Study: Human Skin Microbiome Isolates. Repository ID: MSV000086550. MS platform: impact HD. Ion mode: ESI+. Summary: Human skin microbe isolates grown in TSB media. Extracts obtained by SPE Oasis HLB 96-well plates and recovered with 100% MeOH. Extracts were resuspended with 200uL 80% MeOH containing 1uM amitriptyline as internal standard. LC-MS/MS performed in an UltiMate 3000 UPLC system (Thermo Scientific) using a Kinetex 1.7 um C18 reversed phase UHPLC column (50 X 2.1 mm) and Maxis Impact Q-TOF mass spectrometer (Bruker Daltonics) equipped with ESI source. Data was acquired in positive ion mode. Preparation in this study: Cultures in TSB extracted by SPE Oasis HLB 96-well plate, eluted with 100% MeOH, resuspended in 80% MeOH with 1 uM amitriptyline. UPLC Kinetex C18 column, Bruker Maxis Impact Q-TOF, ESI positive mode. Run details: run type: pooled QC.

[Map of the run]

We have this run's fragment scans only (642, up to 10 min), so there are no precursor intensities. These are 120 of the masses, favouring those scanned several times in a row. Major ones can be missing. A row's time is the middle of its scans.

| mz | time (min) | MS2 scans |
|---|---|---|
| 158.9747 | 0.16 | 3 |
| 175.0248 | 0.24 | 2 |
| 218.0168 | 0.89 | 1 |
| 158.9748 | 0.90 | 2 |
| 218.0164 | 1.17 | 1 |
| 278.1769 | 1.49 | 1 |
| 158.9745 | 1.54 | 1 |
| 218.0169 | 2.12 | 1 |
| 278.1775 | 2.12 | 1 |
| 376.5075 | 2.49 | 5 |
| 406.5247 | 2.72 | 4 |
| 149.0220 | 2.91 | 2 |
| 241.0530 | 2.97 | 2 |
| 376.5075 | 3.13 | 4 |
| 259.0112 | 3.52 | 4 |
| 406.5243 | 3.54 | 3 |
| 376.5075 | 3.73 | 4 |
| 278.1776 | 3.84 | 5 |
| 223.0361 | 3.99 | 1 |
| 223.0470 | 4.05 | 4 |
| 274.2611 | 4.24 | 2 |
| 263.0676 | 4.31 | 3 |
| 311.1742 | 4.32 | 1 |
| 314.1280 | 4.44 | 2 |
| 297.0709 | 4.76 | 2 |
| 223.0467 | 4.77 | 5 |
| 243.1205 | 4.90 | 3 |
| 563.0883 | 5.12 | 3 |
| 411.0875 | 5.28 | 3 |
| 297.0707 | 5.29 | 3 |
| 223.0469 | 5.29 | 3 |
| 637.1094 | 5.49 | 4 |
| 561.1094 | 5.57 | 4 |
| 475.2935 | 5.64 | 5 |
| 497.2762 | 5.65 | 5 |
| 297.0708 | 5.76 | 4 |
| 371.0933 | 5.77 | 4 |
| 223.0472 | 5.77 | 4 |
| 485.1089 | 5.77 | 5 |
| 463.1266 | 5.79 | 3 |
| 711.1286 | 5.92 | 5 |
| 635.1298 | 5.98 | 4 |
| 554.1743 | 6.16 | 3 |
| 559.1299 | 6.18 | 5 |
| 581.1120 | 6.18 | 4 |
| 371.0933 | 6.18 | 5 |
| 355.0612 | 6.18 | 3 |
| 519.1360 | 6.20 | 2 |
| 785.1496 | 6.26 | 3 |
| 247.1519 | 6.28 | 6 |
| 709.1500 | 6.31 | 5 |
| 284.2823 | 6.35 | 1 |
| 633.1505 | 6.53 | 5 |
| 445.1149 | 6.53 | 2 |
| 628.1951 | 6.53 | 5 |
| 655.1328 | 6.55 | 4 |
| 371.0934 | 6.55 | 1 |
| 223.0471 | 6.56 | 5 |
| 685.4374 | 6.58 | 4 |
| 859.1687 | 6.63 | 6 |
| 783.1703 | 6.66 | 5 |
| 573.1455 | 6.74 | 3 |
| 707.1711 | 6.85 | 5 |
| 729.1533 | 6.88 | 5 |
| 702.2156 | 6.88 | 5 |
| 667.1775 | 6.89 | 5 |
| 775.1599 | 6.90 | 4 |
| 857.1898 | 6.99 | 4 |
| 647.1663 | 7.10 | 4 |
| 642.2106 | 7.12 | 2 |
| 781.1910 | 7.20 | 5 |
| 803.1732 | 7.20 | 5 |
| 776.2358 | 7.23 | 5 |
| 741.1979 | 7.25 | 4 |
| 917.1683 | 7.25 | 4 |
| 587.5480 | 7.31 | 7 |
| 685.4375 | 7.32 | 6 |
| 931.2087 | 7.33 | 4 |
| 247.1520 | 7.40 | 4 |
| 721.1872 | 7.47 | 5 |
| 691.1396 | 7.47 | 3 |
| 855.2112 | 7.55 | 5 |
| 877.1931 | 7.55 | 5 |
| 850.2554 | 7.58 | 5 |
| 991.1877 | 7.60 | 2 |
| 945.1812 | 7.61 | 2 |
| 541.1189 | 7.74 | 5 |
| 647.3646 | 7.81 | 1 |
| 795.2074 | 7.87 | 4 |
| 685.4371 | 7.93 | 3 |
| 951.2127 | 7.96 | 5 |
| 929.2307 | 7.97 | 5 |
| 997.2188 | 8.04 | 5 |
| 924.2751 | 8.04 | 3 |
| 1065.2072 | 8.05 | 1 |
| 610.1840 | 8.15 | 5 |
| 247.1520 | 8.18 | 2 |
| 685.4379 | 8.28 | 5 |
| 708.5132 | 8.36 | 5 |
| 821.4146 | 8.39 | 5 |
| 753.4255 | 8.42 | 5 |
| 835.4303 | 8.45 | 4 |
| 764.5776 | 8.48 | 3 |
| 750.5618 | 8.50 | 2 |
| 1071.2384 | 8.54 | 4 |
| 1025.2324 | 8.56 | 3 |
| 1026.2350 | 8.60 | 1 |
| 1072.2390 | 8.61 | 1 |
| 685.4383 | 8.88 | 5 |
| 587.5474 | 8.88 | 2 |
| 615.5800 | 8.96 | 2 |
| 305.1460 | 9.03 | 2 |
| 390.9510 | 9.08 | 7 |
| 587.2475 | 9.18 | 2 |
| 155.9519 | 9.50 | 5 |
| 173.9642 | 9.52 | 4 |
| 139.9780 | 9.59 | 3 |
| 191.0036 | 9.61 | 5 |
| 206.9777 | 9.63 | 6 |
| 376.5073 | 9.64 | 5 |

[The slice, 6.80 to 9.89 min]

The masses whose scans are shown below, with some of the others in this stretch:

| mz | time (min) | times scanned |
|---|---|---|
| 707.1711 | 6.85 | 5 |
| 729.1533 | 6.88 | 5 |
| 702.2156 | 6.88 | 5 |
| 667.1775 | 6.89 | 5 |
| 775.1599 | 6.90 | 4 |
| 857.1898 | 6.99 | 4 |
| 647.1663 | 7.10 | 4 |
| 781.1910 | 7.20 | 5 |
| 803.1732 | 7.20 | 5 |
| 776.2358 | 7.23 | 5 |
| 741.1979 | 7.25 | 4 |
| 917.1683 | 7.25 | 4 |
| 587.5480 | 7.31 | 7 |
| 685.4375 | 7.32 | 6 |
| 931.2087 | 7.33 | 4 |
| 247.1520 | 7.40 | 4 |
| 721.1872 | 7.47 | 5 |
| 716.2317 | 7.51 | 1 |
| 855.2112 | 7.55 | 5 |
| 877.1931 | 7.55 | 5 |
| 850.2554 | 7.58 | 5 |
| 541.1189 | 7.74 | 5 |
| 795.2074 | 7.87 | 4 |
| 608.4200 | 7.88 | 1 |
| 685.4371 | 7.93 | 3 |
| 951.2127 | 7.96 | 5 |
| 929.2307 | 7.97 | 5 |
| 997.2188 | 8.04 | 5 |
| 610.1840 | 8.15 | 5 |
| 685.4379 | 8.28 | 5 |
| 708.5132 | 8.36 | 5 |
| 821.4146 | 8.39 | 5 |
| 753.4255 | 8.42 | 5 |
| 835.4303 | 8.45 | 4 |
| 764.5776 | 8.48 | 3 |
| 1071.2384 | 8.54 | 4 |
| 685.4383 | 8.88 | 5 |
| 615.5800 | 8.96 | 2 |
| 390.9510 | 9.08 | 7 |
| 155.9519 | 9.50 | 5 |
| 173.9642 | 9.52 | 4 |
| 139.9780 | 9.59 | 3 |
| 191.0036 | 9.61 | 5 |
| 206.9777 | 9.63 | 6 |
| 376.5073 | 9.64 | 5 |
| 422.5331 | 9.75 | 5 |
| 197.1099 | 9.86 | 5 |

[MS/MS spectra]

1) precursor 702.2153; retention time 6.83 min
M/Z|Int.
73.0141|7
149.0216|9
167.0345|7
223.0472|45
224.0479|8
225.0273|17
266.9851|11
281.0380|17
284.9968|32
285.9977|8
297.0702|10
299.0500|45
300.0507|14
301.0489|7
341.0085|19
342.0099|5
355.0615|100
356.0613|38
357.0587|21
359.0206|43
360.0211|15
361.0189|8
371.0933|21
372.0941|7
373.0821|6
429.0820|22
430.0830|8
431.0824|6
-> Candidate ion formulas, none certain: C30H35F3N3O13+, score 0.85; C32H36N3O15+, score 0.12. If right, neutral C30H34F3N3O13, [M+H]+. Assuming C30H35F3N3O13+: peaks explained: 431.0824 C17H19O13+, 284.9968 C7H4F3N2O7+, 225.0273 C10H4F3N2O+, 223.0472 C11H6F3N2+, 149.0216 C6H4F3O+.

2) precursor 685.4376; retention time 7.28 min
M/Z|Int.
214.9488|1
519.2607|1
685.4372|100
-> The ion is C42H63NaO4P+. Another ion of the same compound would help confirm this.

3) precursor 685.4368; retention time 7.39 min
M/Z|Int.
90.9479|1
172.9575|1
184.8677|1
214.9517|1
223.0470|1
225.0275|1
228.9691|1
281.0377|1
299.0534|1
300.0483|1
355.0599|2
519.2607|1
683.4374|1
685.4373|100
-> Ion formula probably C37H67O7P2+. A better scan would help confirm this.

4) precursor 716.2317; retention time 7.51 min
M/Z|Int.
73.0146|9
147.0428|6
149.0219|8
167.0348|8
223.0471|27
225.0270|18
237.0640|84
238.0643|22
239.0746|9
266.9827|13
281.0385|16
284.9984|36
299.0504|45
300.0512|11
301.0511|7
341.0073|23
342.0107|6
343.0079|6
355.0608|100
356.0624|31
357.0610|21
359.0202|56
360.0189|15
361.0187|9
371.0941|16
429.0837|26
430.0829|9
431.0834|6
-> Candidate ion formulas, none certain: C33H38N3O15+, score 0.09.

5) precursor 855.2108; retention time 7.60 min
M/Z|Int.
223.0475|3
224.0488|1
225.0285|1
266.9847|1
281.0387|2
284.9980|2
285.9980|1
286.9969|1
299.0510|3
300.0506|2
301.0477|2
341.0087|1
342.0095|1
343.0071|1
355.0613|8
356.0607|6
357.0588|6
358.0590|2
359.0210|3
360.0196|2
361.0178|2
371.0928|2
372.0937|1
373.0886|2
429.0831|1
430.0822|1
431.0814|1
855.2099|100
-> Ion formula probably C42H40NaO18+. A better scan would help confirm this.

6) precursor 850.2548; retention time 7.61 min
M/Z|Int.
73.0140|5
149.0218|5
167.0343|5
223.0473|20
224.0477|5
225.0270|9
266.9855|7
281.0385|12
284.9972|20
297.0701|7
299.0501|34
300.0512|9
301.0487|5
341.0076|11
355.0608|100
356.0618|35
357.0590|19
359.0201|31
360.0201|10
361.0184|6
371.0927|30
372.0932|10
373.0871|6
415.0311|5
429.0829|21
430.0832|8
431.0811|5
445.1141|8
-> Ion formula probably C42H44NO18+. Another ion of the same compound would help confirm this.

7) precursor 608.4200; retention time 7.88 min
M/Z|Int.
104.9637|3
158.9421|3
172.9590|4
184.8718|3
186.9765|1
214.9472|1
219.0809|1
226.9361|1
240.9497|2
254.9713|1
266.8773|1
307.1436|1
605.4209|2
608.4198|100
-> Ion formula probably C31H64NO6P2+. A better scan would help confirm this.

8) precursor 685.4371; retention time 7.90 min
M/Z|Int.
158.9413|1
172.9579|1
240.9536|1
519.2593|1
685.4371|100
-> The ion is C42H63NaO4P+. Another ion of the same compound would help confirm this.

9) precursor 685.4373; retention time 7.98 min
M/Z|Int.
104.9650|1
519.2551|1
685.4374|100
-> The ion is C42H63NaO4P+. Another ion of the same compound would help confirm this.

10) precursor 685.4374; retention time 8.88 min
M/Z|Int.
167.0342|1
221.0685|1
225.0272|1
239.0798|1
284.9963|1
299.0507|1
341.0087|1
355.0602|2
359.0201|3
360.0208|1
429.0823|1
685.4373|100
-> The ion is C42H63NaO4P+. Another ion of the same compound would help confirm this.

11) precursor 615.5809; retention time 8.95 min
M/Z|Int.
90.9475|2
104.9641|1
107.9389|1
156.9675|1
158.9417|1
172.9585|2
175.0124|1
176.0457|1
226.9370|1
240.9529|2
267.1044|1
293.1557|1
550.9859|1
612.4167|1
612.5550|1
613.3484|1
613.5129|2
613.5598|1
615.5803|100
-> Likely inorganic or metal-containing ion.

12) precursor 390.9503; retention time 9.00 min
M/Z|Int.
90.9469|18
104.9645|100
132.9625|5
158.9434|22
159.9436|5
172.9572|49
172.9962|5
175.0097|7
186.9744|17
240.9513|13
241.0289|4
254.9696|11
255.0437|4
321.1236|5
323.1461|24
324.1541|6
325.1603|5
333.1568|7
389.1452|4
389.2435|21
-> Likely inorganic or metal-containing ion.

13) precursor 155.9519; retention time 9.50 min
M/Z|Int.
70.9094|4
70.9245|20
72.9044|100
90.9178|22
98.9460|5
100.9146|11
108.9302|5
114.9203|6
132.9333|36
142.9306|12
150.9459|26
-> Likely inorganic or metal-containing ion.

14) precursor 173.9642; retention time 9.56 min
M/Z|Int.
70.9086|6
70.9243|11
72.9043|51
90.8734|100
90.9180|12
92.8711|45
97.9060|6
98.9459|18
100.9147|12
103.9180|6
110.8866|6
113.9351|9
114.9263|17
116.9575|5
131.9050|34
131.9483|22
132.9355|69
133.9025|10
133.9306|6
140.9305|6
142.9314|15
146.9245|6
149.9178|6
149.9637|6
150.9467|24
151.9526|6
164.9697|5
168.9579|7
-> Likely inorganic or metal-containing ion.

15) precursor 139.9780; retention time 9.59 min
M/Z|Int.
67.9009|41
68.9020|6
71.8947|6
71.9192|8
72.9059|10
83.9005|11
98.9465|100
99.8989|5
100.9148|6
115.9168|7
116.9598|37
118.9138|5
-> Likely inorganic or metal-containing ion.

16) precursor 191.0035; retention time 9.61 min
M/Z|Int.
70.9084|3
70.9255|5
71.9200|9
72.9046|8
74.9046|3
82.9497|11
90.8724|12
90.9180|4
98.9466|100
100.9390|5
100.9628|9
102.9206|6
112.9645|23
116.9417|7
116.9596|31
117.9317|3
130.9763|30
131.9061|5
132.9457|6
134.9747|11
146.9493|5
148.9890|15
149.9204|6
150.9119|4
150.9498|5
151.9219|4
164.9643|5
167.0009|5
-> Likely inorganic or metal-containing ion.

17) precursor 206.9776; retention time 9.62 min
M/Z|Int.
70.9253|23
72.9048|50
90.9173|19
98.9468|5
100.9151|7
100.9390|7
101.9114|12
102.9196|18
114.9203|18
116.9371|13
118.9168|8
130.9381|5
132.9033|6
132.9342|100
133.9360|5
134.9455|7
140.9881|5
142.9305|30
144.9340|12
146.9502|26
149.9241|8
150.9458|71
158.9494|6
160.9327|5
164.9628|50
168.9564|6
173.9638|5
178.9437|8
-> Likely inorganic or metal-containing ion.

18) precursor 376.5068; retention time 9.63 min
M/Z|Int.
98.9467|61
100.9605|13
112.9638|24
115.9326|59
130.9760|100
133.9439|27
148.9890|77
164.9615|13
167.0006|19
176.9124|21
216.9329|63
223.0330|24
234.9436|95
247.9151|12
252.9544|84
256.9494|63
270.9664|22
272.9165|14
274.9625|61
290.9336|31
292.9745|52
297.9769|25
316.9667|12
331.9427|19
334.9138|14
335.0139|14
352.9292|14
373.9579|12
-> Likely inorganic or metal-containing ion.

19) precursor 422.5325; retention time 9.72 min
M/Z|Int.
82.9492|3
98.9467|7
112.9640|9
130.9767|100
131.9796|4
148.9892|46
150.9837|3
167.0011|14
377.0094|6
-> Likely inorganic or metal-containing ion.

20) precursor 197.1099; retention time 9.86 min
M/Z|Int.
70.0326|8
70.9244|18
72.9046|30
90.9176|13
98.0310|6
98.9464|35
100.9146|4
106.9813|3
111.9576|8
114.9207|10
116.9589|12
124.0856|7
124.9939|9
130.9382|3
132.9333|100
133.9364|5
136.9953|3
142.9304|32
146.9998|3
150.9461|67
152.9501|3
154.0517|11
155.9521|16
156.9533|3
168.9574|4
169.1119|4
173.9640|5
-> Likely inorganic or metal-containing ion. A better scan would help confirm this.

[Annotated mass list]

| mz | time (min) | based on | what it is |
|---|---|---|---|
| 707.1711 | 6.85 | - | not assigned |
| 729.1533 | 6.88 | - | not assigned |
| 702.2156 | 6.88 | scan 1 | not assigned |
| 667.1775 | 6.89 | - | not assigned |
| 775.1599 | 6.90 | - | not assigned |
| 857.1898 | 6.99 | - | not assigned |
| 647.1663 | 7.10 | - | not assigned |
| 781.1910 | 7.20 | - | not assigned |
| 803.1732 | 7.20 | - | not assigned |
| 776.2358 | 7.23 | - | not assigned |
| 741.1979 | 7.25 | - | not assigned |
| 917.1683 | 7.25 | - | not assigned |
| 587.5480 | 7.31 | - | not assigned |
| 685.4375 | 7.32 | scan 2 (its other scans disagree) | probably C42H63NaO4P+ |
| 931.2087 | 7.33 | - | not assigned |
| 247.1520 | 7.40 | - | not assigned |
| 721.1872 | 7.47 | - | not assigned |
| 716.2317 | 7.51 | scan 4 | not assigned |
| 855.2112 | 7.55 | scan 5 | tentatively C42H40NaO18+ |
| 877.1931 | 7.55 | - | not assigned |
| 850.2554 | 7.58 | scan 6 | tentatively C42H44NO18+ |
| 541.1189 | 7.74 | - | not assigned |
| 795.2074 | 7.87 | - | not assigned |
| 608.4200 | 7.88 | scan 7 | tentatively C31H64NO6P2+ |
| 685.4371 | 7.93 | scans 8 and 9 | probably C42H63NaO4P+ |
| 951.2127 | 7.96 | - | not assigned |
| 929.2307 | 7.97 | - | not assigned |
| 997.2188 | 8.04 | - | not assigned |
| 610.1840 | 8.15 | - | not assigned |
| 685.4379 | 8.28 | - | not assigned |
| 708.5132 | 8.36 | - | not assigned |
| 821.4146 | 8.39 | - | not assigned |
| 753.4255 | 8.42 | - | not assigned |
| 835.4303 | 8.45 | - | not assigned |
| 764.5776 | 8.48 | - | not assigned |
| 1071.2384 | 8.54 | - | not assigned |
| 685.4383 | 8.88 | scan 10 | probably C42H63NaO4P+ |
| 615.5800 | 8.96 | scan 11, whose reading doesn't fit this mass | not assigned |
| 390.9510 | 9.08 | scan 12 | probably an inorganic or metal-containing ion |
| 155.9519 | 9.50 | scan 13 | probably an inorganic or metal-containing ion |
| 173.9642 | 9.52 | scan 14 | probably an inorganic or metal-containing ion |
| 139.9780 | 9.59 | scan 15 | probably an inorganic or metal-containing ion |
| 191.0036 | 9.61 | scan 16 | probably an inorganic or metal-containing ion |
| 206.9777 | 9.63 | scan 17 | probably an inorganic or metal-containing ion |
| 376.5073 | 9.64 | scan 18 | probably an inorganic or metal-containing ion |
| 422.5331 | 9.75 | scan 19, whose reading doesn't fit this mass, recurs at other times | not assigned (perhaps background, or a peak's tail) |
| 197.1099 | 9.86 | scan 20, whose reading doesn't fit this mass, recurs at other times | not assigned (perhaps background, or a peak's tail) |